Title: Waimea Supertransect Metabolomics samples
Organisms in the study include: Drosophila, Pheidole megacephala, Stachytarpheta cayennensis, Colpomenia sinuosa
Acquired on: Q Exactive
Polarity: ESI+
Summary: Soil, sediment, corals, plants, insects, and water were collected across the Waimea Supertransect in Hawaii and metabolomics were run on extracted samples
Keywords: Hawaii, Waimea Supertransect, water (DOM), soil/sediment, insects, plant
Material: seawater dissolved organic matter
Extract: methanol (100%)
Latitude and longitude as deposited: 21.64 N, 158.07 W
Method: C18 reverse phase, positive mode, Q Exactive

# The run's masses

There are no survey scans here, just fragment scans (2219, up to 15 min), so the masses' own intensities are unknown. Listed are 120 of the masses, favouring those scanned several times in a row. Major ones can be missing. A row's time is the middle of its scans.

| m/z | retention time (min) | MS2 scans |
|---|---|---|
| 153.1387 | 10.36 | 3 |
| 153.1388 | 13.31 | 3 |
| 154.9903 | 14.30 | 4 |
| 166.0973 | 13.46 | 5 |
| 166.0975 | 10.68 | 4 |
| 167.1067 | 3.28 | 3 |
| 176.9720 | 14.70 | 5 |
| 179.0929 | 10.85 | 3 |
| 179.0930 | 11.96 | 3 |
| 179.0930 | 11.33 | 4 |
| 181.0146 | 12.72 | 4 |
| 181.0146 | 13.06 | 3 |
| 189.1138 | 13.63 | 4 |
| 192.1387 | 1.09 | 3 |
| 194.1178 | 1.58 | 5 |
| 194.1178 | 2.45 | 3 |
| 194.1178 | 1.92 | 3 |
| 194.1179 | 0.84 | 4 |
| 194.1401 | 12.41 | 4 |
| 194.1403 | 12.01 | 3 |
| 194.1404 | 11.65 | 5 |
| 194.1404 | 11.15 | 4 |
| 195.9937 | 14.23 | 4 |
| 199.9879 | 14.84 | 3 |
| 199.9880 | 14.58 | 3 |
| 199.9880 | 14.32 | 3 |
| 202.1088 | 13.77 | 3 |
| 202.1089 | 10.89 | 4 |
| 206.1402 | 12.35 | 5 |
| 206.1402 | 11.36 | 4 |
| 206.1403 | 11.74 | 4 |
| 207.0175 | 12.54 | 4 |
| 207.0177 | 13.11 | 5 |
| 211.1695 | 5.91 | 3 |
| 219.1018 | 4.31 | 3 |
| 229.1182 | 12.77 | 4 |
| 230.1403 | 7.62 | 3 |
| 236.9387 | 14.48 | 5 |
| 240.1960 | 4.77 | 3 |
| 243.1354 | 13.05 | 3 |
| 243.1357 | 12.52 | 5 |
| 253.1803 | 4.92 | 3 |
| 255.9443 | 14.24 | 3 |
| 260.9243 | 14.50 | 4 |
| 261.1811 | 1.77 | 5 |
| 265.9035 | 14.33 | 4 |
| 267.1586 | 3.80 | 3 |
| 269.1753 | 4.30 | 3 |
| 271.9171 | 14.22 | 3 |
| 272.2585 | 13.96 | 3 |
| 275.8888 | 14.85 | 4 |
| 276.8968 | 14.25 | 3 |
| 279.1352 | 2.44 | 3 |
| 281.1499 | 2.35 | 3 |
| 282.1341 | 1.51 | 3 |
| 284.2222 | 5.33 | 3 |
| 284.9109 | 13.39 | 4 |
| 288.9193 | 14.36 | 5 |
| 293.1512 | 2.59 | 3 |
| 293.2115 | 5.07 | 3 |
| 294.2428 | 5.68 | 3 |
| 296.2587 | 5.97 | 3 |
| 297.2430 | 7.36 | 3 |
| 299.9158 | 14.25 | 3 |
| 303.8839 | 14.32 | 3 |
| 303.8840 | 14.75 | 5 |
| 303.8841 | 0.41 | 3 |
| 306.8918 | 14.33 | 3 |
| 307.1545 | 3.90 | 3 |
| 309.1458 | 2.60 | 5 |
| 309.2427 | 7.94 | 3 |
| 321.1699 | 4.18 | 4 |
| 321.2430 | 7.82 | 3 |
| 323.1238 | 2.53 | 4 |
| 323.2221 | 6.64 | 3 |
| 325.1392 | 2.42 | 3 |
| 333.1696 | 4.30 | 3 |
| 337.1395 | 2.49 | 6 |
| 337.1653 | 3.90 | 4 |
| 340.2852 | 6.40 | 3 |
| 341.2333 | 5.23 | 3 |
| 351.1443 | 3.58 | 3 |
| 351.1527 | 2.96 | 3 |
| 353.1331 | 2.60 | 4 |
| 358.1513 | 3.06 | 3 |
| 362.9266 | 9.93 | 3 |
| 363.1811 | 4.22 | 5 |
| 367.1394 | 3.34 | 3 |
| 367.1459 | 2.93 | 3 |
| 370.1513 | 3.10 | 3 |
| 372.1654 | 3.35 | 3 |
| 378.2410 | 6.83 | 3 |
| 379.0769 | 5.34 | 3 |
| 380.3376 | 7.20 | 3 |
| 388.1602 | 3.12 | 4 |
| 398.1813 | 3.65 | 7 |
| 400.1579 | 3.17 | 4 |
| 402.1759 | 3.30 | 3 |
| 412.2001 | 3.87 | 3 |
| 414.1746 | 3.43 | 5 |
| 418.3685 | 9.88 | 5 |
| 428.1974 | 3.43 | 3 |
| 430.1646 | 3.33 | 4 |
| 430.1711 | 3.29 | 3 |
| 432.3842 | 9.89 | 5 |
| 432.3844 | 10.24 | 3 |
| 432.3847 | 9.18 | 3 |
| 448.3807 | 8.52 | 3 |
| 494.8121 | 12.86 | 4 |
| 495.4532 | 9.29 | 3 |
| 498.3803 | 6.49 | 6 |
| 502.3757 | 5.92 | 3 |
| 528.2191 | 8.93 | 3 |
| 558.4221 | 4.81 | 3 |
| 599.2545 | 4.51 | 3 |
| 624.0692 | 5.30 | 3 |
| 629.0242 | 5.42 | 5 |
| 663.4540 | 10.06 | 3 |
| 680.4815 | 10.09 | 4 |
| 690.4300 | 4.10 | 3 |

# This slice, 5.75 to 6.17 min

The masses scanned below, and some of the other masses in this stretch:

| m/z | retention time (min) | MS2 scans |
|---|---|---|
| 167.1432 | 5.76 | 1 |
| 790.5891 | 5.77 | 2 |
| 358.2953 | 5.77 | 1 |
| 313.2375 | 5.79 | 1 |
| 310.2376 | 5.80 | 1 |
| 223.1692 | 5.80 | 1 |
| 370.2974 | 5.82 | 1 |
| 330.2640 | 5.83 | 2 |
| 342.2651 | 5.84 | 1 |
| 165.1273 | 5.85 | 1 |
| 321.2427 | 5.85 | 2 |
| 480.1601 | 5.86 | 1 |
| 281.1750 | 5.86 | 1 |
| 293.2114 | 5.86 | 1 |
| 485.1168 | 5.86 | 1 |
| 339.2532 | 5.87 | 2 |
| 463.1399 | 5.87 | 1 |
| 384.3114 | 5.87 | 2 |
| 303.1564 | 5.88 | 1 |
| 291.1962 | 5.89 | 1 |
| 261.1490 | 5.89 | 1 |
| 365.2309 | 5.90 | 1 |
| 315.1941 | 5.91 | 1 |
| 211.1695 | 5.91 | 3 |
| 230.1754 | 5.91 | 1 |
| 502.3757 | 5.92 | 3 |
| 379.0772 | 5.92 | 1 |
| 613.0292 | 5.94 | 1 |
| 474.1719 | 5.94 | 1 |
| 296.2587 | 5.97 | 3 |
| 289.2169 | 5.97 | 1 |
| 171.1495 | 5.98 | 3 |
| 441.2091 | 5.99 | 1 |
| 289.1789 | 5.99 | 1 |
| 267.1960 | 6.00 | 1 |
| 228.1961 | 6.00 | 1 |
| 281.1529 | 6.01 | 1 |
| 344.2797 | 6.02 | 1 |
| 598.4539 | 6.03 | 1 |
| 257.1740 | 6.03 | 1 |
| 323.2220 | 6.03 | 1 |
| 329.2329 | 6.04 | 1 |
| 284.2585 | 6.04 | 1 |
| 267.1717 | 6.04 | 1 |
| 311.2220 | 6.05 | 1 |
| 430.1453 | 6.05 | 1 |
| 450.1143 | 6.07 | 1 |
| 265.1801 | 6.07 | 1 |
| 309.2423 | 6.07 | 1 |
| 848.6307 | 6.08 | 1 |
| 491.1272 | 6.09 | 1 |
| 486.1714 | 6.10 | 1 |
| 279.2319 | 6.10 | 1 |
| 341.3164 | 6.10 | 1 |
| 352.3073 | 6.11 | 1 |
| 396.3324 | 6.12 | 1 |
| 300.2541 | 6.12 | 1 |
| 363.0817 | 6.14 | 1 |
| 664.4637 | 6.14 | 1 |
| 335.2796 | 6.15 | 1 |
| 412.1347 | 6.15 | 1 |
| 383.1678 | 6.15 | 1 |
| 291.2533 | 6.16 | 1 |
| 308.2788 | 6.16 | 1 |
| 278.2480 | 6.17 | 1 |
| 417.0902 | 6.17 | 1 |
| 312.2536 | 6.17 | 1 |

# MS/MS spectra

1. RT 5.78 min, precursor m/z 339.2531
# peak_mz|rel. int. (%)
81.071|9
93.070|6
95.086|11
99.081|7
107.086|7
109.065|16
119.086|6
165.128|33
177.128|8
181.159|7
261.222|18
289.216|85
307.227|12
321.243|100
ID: C20H35O4+; most likely C20H34O4 as [M+H]+. No structure assigned. Confidence 0.99.
Peak formulas, by exact mass: 81.071: C6H9+; 93.070: C7H9+; 95.086: C7H11+; 99.081: C6H11O+; 107.086: C8H11+; 109.065: C7H9O+; 119.086: C9H11+; 165.128: C11H17O+; 177.128: C12H17O+; 181.159: C12H21O+; 261.222: C18H29O+ (loss of C2H6O3); 289.216: C19H29O2+; 307.227: C19H31O3+ (loss of CH4O); 321.243: C20H33O3+ (loss of H2O)

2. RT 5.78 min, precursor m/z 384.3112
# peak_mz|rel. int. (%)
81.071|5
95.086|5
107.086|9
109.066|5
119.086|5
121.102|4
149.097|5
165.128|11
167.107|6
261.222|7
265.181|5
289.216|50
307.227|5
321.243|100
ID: Ion formula C22H42NO4+; adduct and structure open. Confidence 0.98.
Peak formulas, by exact mass: 81.071: C6H9+; 95.086: C7H11+; 107.086: C8H11+; 109.066: C7H9O+; 119.086: C9H11+; 121.102: C9H13+; 149.097: C10H13O+; 165.128: C11H17O+; 167.107: C10H15O2+; 289.216: C19H29O2+; 307.227: C19H31O3+; 321.243: C20H33O3+

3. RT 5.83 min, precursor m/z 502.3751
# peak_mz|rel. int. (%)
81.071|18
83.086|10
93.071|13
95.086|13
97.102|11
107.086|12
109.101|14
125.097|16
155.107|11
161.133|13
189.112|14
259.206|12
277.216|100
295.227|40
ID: Low-mass fragments fit 161.133 C12H17+, 125.097 C8H13O+, 109.101 C8H13+, 107.086 C8H11+, 97.102 C7H13+, 95.086 C7H11+, 93.071 C7H9+, 83.086 C6H11+, 81.071 C6H9+. Formula candidates: C27H52NO7+, score 0.44. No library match.

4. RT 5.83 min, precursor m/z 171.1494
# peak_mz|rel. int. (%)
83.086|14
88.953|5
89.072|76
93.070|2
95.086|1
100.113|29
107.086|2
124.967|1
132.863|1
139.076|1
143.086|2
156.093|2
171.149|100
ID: C9H19N2O+; most likely C9H18N2O as [M+H]+. No structure assigned. Confidence 0.97.
Chance of each structure for C9H18N2O [M+H]+: 1-Cyclohexyl-3-ethylurea, CCNC(=O)NC1CCCCC1 (0.24); 2-amino-N-cyclohexylpropanamide, CC(N)C(=O)NC1CCCCC1 (0.07); other (0.69)
Peak formulas, by exact mass: 83.086: C6H11+ (loss of C3H8N2O); 89.072: C3H9N2O+ (loss of C6H10); 100.113: C6H14N+ (loss of C3H5NO); 171.149: C9H19N2O+ (precursor)

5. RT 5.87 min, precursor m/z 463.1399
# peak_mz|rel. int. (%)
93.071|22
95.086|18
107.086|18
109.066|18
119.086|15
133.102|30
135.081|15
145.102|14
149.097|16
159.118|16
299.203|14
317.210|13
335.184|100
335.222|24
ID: Low-mass fragments fit 159.118 C12H15+, 149.097 C10H13O+, 145.102 C11H13+, 135.081 C9H11O+, 133.102 C10H13+, 119.086 C9H11+, 109.066 C7H9O+, 107.086 C8H11+, 95.086 C7H11+, 93.071 C7H9+. Formula candidates: C21H28NaO8S+, score 0.27. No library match.

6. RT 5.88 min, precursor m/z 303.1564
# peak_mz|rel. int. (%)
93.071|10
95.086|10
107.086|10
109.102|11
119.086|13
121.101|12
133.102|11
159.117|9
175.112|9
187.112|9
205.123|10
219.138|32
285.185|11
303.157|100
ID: Best ion formula, uncertain: C16H24NaO4+. Confidence 0.60.
Peak formulas, by exact mass: 93.071: C7H9+; 95.086: C7H11+; 107.086: C8H11+; 109.102: C8H13+; 119.086: C9H11+; 121.101: C9H13+; 133.102: C10H13+; 159.117: C12H15+; 175.112: C12H15O+; 205.123: C13H17O2+ (loss of C3H7NaO2); 219.138: C14H19O2+ (loss of C2H5NaO2); 303.157: C16H24NaO4+ (precursor)

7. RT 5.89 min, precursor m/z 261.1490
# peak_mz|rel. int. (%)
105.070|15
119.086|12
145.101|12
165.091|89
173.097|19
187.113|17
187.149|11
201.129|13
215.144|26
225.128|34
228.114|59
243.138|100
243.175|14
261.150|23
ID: Ion formula C16H21O3+; adduct and structure open. Confidence 1.00.
Peak formulas, by exact mass: 105.070: C8H9+; 119.086: C9H11+; 165.091: C10H13O2+ (loss of C6H8O); 173.097: C12H13O+ (loss of C4H8O2); 187.113: C13H15O+ (loss of C3H6O2); 187.149: C14H19+ (loss of C2H2O3); 201.129: C14H17O+ (loss of C2H4O2); 215.144: C15H19O+ (loss of CH2O2); 225.128: C16H17O+ (loss of 2 H2O); 243.138: C16H19O2+ (loss of H2O); 261.150: C16H21O3+ (precursor)

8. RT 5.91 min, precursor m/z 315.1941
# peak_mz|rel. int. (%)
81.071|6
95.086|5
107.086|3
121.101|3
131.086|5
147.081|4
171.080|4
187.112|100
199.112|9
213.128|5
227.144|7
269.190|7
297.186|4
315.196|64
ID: Tentatively CC(C)c1ccc2c(c1)C(=O)CC1C(C)(C(=O)O)CCCC21C (C20H26O3, [M+H]+). Confidence 0.65. Likely class: Prenol lipids.
Chance of each structure for C20H26O3 [M+H]+: CC(C)c1ccc2c(c1)C(=O)CC1C(C)(C(=O)O)CCCC21C (0.65); CC(C)c1ccc2c(c1)C(=O)CC1C(C)(C)CCCC21C(=O)O (0.06); CC(C)c1ccc2c(c1)C(=O)CC1C(C)(OC=O)CCCC21C (0.05); CC(C)c1ccc2c(c1)CC(=O)C1C(C)(C(=O)O)CCCC21C (0.04); CC(C)c1ccc2c(c1)C(=O)CC1(C)C(C(=O)O)CCCC21C (0.04); other (0.16)
Peak formulas, by exact mass: 81.071: C6H9+; 95.086: C7H11+; 131.086: C10H11+; 147.081: C10H11O+; 187.112: C13H15O+; 199.112: C14H15O+; 213.128: C15H17O+; 227.144: C16H19O+ (loss of C4H8O2); 315.196: C20H27O3+ (precursor)

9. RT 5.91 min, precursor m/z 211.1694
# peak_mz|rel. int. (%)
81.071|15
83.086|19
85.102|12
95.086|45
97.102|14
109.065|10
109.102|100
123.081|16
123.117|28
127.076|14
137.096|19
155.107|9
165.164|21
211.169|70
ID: C13H23O2+; most likely C13H22O2 as [M+H]+. No structure assigned. Confidence 0.99.
Peak formulas, by exact mass: 81.071: C6H9+; 83.086: C6H11+; 85.102: C6H13+; 95.086: C7H11+; 97.102: C7H13+; 109.065: C7H9O+; 109.102: C8H13+; 123.081: C8H11O+ (loss of C5H12O); 123.117: C9H15+ (loss of C4H8O2); 127.076: C7H11O2+ (loss of C6H12); 137.096: C9H13O+ (loss of C4H10O); 155.107: C9H15O2+ (loss of C4H8); 165.164: C12H21+ (loss of CH2O2); 211.169: C13H23O2+ (precursor)

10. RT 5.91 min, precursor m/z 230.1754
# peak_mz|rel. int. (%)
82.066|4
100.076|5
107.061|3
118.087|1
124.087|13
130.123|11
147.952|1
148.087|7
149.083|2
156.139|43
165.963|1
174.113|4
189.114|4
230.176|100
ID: C12H24NO3+; most likely C12H23NO3 as [M+H]+. No structure assigned. Confidence 0.73.
Chance of each structure for C12H23NO3 [M+H]+: Icaridin, CCC(C)OC(=O)N1CCCCC1CCO (0.23); 2-(2,3-dimethylpentanoylamino)-3-methylbutanoic acid, CCC(C)C(C)C(=O)NC(C(=O)O)C(C)C (0.04); other (0.73)
Peak formulas, by exact mass: 82.066: C5H8N+; 100.076: C5H10NO+; 130.123: C7H16NO+; 156.139: C9H18NO+ (loss of C3H6O2); 174.113: C8H16NO3+ (loss of C4H8); 230.176: C12H24NO3+ (precursor)

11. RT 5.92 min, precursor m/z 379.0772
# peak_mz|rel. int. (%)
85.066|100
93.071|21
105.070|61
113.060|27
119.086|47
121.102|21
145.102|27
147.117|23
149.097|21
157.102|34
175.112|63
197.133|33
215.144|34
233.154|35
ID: Low-mass fragments fit 157.102 C12H13+, 149.097 C10H13O+, 147.117 C11H15+, 145.102 C11H13+, 121.102 C9H13+, 119.086 C9H11+, 113.060 C6H9O2+, 105.070 C8H9+, 93.071 C7H9+, 85.066 C5H9O+. Formula candidates: C16H20BrN4O2+, score 0.18. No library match.

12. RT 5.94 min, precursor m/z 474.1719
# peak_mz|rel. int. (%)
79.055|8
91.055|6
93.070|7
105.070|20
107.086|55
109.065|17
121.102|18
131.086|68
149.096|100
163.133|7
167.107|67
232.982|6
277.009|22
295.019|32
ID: Low-mass fragments fit 163.133 C8H19O3+, 131.086 C10H11+, 121.102 C9H13+, 109.065 C7H9O+, 107.086 C8H11+, 105.070 C8H9+, 93.070 C7H9+, 91.055 C7H7+, 79.055 C6H7+. Formula candidates: C19H28N3O11+, score 0.15. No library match.

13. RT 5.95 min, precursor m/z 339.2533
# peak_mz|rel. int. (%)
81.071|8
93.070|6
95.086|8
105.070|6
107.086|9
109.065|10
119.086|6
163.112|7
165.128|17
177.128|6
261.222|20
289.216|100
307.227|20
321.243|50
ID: Ion formula C20H35O4+; adduct and structure open. Confidence 1.00.
Peak formulas, by exact mass: 81.071: C6H9+; 93.070: C7H9+; 95.086: C7H11+; 105.070: C8H9+; 107.086: C8H11+; 109.065: C7H9O+; 119.086: C9H11+; 163.112: C11H15O+; 165.128: C11H17O+; 177.128: C12H17O+; 261.222: C18H29O+ (loss of C2H6O3); 289.216: C19H29O2+; 307.227: C19H31O3+ (loss of CH4O); 321.243: C20H33O3+ (loss of H2O)

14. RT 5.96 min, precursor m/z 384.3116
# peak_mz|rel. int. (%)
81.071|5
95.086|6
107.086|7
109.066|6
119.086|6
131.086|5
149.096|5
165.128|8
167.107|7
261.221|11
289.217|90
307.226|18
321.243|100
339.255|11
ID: C22H42NO4+; most likely C22H38O4 as [M+NH4]+. No structure assigned. Confidence 0.93.
Peak formulas, by exact mass: 81.071: C6H9+; 95.086: C7H11+; 107.086: C8H11+; 109.066: C7H9O+; 119.086: C9H11+; 131.086: C10H11+; 149.096: C10H13O+; 165.128: C11H17O+; 167.107: C10H15O2+; 289.217: C19H29O2+; 321.243: C20H33O3+; 339.255: C20H35O4+ (loss of C2H7N)

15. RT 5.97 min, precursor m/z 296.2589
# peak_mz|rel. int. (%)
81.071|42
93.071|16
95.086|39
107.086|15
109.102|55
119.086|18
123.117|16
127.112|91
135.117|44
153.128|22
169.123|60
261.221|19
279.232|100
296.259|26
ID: Ion formula C18H34NO2+; adduct and structure open. Confidence 0.98.
Peak formulas, by exact mass: 81.071: C6H9+; 93.071: C7H9+; 95.086: C7H11+; 107.086: C8H11+; 109.102: C8H13+; 119.086: C9H11+; 123.117: C9H15+; 127.112: C8H15O+; 135.117: C10H15+; 153.128: C10H17O+; 169.123: C10H17O2+; 279.232: C18H31O2+ (loss of NH3); 296.259: C18H34NO2+ (precursor)

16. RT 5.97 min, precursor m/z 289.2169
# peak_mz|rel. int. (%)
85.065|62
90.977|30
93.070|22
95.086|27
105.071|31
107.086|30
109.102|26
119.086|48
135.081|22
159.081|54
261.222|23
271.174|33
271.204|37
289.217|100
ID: Ion formula C19H29O2+; adduct and structure open. Confidence 1.00.
Peak formulas, by exact mass: 85.065: C5H9O+; 93.070: C7H9+; 95.086: C7H11+; 105.071: C8H9+; 107.086: C8H11+; 109.102: C8H13+; 119.086: C9H11+; 135.081: C9H11O+; 159.081: C11H11O+; 261.222: C18H29O+ (loss of CO); 289.217: C19H29O2+ (precursor)

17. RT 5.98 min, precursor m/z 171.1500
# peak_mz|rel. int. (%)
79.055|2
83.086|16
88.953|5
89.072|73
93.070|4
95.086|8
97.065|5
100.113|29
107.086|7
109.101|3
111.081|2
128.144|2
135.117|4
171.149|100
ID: C9H19N2O+; most likely C9H18N2O as [M+H]+. No structure assigned. Confidence 0.95.
Peak formulas, by exact mass: 83.086: C6H11+ (loss of C3H8N2O); 89.072: C3H9N2O+ (loss of C6H10); 93.070: C7H9+; 95.086: C7H11+ (loss of C2H8N2O); 97.065: C6H9O+ (loss of C3H10N2); 100.113: C6H14N+ (loss of C3H5NO); 107.086: C8H11+; 171.149: C9H19N2O+ (precursor)

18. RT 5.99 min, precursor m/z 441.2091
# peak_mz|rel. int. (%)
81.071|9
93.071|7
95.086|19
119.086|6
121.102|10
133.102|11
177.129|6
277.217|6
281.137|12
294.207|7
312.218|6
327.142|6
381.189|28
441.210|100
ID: Neutral losses: C2H4O2 to 381.189. Low-mass fragments fit 133.102 C10H13+, 121.102 C9H13+, 119.086 C9H11+, 95.086 C7H11+, 93.071 C7H9+, 81.071 C6H9+. Formula candidates: C26H33O4S+, score 0.15. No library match.

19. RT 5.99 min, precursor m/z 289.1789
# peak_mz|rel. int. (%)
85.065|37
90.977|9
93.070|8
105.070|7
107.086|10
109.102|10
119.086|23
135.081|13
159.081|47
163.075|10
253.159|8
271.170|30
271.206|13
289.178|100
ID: Neutral losses: H2O to 271.170, 2 H2O to 253.159. Low-mass fragments fit 119.086 C9H11+, 109.102 C8H13+, 107.086 C8H11+, 105.070 C8H9+, 93.070 C7H9+, 85.065 C5H9O+. No formula scored well. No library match. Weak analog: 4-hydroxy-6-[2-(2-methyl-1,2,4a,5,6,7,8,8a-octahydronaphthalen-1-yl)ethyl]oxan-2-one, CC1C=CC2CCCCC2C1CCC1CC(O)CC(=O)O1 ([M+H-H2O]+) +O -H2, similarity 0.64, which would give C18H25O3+.

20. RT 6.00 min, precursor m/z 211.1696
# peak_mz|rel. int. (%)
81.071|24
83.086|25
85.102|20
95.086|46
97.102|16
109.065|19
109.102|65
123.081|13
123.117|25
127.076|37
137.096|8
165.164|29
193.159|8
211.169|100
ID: C13H23O2+; most likely C13H22O2 as [M+H]+. No structure assigned. Confidence 0.94.
Chance of each structure for C13H22O2 [M+H]+: 2-heptyl-3,4-dimethyl-2H-furan-5-one, CCCCCCCC1OC(=O)C(C)=C1C (0.17); 5-methyl-3-(5-methylheptyl)furan-2(5H)-one, CCC(C)CCCCC1=CC(C)OC1=O (0.04); 3-nonylideneoxolan-2-one, CCCCCCCCC=C1CCOC1=O (0.03); other (0.76)
Peak formulas, by exact mass: 81.071: C6H9+; 83.086: C6H11+; 85.102: C6H13+; 95.086: C7H11+; 97.102: C7H13+; 109.065: C7H9O+; 109.102: C8H13+; 123.081: C8H11O+ (loss of C5H12O); 123.117: C9H15+ (loss of C4H8O2); 127.076: C7H11O2+ (loss of C6H12); 137.096: C9H13O+ (loss of C4H10O); 165.164: C12H21+ (loss of CH2O2); 193.159: C13H21O+ (loss of H2O); 211.169: C13H23O2+ (precursor)

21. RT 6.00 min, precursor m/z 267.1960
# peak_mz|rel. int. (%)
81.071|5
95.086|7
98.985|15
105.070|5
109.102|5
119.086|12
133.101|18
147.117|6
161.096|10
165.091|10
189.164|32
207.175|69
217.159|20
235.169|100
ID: Ion formula C16H27O3+; adduct and structure open. Confidence 1.00.
Peak formulas, by exact mass: 81.071: C6H9+; 95.086: C7H11+; 105.070: C8H9+; 109.102: C8H13+; 119.086: C9H11+; 133.101: C10H13+; 147.117: C11H15+; 165.091: C10H13O2+; 189.164: C14H21+ (loss of C2H6O3); 207.175: C14H23O+ (loss of C2H4O2); 217.159: C15H21O+; 235.169: C15H23O2+ (loss of CH4O)

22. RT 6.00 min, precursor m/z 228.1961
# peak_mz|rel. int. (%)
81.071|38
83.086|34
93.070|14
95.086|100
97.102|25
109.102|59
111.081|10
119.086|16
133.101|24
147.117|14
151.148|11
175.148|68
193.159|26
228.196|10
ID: Ion formula C13H26NO2+; adduct and structure open. Confidence 1.00. Likely class: Fatty Acyls.
Peak formulas, by exact mass: 81.071: C6H9+; 83.086: C6H11+; 93.070: C7H9+; 95.086: C7H11+; 97.102: C7H13+; 109.102: C8H13+; 111.081: C7H11O+; 119.086: C9H11+; 133.101: C10H13+; 147.117: C11H15+; 151.148: C11H19+ (loss of C2H7NO2); 175.148: C13H19+ (loss of 2 H2O + NH3); 193.159: C13H21O+ (loss of H2O + NH3); 228.196: C13H26NO2+ (precursor)

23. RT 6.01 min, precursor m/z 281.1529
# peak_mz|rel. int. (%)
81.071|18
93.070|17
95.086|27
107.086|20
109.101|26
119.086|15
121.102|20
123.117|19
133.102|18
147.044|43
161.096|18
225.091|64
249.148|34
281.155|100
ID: C19H21O2+; most likely C19H20O2 as [M+H]+. No structure assigned. Confidence 0.93.
Chance of each structure for C19H20O2 [M+H]+: 1-(4-tert-butylphenyl)-3-(4-hydroxyphenyl)prop-2-en-1-one, CC(C)(C)c1ccc(C(=O)C=Cc2ccc(O)cc2)cc1 (0.10); other (0.90)
Peak formulas, by exact mass: 81.071: C6H9+; 93.070: C7H9+; 95.086: C7H11+; 107.086: C8H11+; 109.101: C8H13+; 119.086: C9H11+; 121.102: C9H13+; 123.117: C9H15+; 133.102: C10H13+; 147.044: C9H7O2+; 161.096: C11H13O+; 225.091: C15H13O2+ (loss of C4H8); 281.155: C19H21O2+ (precursor)

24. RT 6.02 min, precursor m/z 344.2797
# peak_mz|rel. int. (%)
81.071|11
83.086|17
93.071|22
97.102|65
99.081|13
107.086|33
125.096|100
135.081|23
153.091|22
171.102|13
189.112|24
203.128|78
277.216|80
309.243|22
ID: Ion formula C19H38NO4+; adduct and structure open. Confidence 0.97. Likely class: Fatty Acyls.
Peak formulas, by exact mass: 81.071: C6H9+; 83.086: C6H11+; 93.071: C7H9+; 97.102: C7H13+; 99.081: C6H11O+; 107.086: C8H11+; 125.096: C8H13O+; 135.081: C9H11O+; 153.091: C9H13O2+; 171.102: C9H15O3+; 189.112: C9H17O4+; 203.128: C10H19O4+; 277.216: C18H29O2+; 309.243: C19H33O3+ (loss of H2O + NH3)

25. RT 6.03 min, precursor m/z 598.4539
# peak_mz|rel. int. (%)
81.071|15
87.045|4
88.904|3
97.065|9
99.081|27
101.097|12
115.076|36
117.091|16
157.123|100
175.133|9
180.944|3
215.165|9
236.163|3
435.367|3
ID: C30H64NO10+; most likely C30H60O10 as [M+NH4]+. No structure assigned. Confidence 0.91. Likely class: Organooxygen compounds.
Chance of each structure for C30H60O10 [M+NH4]+: C=CCOCC(C)OCC(C)OCC(C)OCC(C)OCC(C)OCC(C)OCC(C)OCC(C)OCC(C)O (in silico) (0.16); C=CCOC(C)COC(C)COC(C)COC(C)COC(C)COC(C)COC(C)COC(C)COC(C)CO (in silico) (0.04); 1,5,9,13,17,21,25,29,33,37-decaoxacyclotetracontane, C1COCCCOCCCOCCCOCCCOCCCOCCCOCCCOCCCOCCCOC1 (0.03); other (0.77)
Peak formulas, by exact mass: 81.071: C6H9+; 97.065: C6H9O+; 99.081: C6H11O+; 101.097: C6H13O+; 115.076: C6H11O2+; 117.091: C6H13O2+; 157.123: C9H17O2+; 175.133: C9H19O3+; 215.165: C12H23O3+

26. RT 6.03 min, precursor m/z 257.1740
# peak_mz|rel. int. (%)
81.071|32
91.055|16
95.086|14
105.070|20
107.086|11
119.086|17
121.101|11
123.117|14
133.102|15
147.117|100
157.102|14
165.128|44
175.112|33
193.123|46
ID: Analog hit: FA 12:2;O2 | [M+H]+ | delta +28.0313 | +C2H4. That gives C14H24O4 ([M+H]+). The link is tentative.
Peak formulas, by exact mass: 81.071: C6H9+; 91.055: C7H7+; 95.086: C7H11+; 105.070: C8H9+; 107.086: C8H11+; 119.086: C9H11+; 121.101: C9H13+; 123.117: C9H15+; 133.102: C10H13+; 147.117: C11H15+; 157.102: C12H13+; 165.128: C11H17O+ (loss of C3H8O3); 175.112: C12H15O+; 193.123: C12H17O2+

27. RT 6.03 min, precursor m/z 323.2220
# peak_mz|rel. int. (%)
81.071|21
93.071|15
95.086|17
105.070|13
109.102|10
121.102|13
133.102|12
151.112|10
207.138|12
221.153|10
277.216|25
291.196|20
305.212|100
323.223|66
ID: Ion formula C19H31O4+; adduct and structure open. Confidence 0.99.
Peak formulas, by exact mass: 81.071: C6H9+; 93.071: C7H9+; 95.086: C7H11+; 105.070: C8H9+; 109.102: C8H13+; 121.102: C9H13+; 133.102: C10H13+; 151.112: C10H15O+; 207.138: C13H19O2+; 291.196: C18H27O3+ (loss of CH4O); 305.212: C19H29O3+ (loss of H2O); 323.223: C19H31O4+ (precursor)

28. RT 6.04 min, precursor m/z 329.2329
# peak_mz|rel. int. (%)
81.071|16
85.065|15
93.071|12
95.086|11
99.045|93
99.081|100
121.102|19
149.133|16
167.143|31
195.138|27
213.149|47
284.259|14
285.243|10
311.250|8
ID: Ion formula C18H33O5+; adduct and structure open. This ion alone may not settle the call. Confidence 0.96.
Peak formulas, by exact mass: 81.071: C6H9+; 85.065: C5H9O+; 93.071: C7H9+; 95.086: C7H11+; 99.045: C5H7O2+; 99.081: C6H11O+; 121.102: C9H13+; 149.133: C11H17+; 167.143: C11H19O+; 195.138: C12H19O2+; 213.149: C12H21O3+; 285.243: C17H33O3+ (loss of CO2)

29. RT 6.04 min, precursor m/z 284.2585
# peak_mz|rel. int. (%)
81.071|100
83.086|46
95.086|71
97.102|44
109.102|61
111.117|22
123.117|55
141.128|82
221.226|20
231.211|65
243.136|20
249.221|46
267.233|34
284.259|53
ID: Ion formula C17H34NO2+; adduct and structure open. Confidence 1.00.
Peak formulas, by exact mass: 81.071: C6H9+; 83.086: C6H11+; 95.086: C7H11+; 97.102: C7H13+; 109.102: C8H13+; 111.117: C8H15+; 123.117: C9H15+; 141.128: C9H17O+; 231.211: C17H27+ (loss of 2 H2O + NH3); 267.233: C17H31O2+ (loss of NH3); 284.259: C17H34NO2+ (precursor)

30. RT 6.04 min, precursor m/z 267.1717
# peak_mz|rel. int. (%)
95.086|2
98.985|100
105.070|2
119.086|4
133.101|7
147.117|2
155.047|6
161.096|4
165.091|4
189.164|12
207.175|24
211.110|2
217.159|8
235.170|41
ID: C12H28O4P+; most likely C12H27O4P as [M+H]+. No structure assigned. Confidence 0.91.
Chance of each structure for C12H27O4P [M+H]+: Tributyl phosphate, CCCCOP(=O)(OCCCC)OCCCC (0.17); other (0.83)
Peak formulas, by exact mass: 98.985: H4O4P+; 133.101: C10H13+; 155.047: C4H12O4P+

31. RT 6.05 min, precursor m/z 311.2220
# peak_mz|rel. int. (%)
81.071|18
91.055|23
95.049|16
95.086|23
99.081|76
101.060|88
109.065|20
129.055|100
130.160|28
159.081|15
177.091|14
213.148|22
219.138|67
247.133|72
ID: C18H31O4+; most likely C18H30O4 as [M+H]+. No structure assigned. Confidence 0.75.
Peak formulas, by exact mass: 81.071: C6H9+; 91.055: C7H7+; 95.049: C6H7O+; 95.086: C7H11+; 99.081: C6H11O+; 101.060: C5H9O2+; 109.065: C7H9O+; 129.055: C6H9O3+; 159.081: C11H11O+

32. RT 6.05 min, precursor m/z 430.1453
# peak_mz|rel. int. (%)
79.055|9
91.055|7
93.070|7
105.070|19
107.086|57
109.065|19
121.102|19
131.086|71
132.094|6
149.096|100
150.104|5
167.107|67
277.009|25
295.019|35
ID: Low-mass fragments fit 131.086 C10H11+, 121.102 C9H13+, 109.065 C7H9O+, 107.086 C8H11+, 105.070 C8H9+, 93.070 C7H9+, 91.055 C7H7+, 79.055 C6H7+. Formula candidates: C17H24N3O10+, score 0.16. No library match.

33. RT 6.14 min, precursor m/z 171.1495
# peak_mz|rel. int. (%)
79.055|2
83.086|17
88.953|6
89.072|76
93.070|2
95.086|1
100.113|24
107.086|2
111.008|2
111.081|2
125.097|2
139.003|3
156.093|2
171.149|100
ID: C9H19N2O+; most likely C9H18N2O as [M+H]+. No structure assigned. Confidence 0.96.
Chance of each structure for C9H18N2O [M+H]+: 1-Cyclohexyl-3-ethylurea, CCNC(=O)NC1CCCCC1 (0.23); 2-amino-N-cyclohexylpropanamide, CC(N)C(=O)NC1CCCCC1 (0.07); other (0.70)
Peak formulas, by exact mass: 83.086: C6H11+ (loss of C3H8N2O); 89.072: C3H9N2O+ (loss of C6H10); 100.113: C6H14N+ (loss of C3H5NO); 171.149: C9H19N2O+ (precursor)

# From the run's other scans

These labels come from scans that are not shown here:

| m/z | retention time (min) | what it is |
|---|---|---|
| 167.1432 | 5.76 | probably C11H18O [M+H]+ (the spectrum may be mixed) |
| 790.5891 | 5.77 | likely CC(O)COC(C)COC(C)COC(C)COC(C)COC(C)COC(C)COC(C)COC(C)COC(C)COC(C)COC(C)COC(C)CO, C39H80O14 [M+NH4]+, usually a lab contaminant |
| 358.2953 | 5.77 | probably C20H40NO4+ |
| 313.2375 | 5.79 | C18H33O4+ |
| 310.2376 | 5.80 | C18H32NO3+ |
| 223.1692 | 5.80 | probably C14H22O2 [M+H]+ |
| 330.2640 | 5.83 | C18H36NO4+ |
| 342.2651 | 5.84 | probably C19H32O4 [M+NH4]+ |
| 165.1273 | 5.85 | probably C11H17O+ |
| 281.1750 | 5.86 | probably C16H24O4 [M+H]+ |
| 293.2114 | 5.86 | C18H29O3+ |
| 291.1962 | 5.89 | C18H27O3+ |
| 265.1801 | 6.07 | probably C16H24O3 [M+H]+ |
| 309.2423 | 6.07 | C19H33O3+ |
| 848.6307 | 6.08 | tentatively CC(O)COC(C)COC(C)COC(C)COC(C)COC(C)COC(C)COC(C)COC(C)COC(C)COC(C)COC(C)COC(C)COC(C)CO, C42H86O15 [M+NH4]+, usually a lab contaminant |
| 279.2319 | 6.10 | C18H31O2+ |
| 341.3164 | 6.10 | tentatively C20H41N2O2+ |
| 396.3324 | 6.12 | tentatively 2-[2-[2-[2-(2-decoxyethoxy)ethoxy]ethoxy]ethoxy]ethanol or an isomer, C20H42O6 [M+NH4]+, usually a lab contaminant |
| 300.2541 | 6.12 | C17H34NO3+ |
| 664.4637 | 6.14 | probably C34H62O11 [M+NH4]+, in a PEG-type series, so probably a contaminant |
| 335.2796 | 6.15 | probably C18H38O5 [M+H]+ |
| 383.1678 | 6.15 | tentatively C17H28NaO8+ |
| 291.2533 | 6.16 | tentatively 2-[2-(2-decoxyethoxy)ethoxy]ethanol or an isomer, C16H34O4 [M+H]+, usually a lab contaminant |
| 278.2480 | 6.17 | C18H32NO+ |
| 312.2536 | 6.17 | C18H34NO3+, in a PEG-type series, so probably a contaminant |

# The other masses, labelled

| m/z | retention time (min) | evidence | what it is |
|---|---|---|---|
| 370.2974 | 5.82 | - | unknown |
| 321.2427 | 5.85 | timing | probably [M+H-H2O]+ of the molecule that gives 339.2532 (C20H34O4) |
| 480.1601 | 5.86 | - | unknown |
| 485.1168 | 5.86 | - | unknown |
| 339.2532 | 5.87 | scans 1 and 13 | probably C20H34O4 [M+H]+ |
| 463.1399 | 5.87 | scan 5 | unknown |
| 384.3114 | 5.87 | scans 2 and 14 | probably C22H38O4 [M+NH4]+ |
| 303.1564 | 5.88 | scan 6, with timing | probably [M+Na]+ of the molecule that gives 281.1750 (C16H24O4) |
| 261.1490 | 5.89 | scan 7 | C16H21O3+ |
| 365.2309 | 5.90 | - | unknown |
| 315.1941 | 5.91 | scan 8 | tentatively CC(C)c1ccc2c(c1)C(=O)CC1C(C)(C(=O)O)CCCC21C, C20H26O3 [M+H]+ |
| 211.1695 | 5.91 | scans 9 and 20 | probably C13H22O2 [M+H]+ |
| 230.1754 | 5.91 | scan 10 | probably C12H23NO3 [M+H]+ |
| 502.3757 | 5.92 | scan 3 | unknown |
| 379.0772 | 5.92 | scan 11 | unknown |
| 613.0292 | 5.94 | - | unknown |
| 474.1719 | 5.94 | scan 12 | unknown |
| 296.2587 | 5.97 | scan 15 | C18H34NO2+ |
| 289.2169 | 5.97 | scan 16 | C19H29O2+ |
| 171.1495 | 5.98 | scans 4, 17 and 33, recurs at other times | probably C9H18N2O [M+H]+ (perhaps background, or a peak's tail) |
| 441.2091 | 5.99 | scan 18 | unknown |
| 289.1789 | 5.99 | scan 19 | unknown |
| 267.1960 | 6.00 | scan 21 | C16H27O3+ |
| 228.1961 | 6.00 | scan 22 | C13H26NO2+ |
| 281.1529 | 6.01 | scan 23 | probably C19H20O2 [M+H]+ |
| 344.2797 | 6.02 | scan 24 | C19H38NO4+ |
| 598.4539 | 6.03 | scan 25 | probably C30H60O10 [M+NH4]+ |
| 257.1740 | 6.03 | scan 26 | probably C14H24O4 [M+H]+ |
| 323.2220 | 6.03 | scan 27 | C19H31O4+ |
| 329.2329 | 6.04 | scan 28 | probably C18H33O5+ |
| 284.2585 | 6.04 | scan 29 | C17H34NO2+ |
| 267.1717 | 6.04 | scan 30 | probably C12H27O4P [M+H]+ |
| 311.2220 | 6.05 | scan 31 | probably C18H30O4 [M+H]+ |
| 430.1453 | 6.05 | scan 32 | unknown |
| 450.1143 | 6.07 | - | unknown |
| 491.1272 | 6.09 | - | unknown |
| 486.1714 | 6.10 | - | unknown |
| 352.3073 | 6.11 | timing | probably [M+NH4]+ of the molecule that gives 335.2796 (C18H38O5) |
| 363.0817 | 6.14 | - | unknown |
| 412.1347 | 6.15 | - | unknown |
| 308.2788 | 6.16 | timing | probably [M+NH4]+ of the molecule that gives 291.2533 (tentatively 2-[2-(2-decoxyethoxy)ethoxy]ethanol or an isomer), usually a lab contaminant |
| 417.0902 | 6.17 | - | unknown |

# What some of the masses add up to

- At 5.86 min, 2 masses probably come from one molecule, C16H24O4: 281.1750 [M+H]+ and 303.1564 [M+Na]+.
- At 5.87 min, 2 masses probably come from one molecule, C20H34O4: 339.2532 [M+H]+ and 321.2427 [M+H-H2O]+.
- At 6.15 min, 2 masses probably come from one molecule, C18H38O5: 335.2796 [M+H]+ and 352.3073 [M+NH4]+.
- At 6.16 min, 2 masses probably come from one molecule, tentatively 2-[2-(2-decoxyethoxy)ethoxy]ethanol or an isomer (C16H34O4), usually a lab contaminant: 291.2533 [M+H]+ and 308.2788 [M+NH4]+.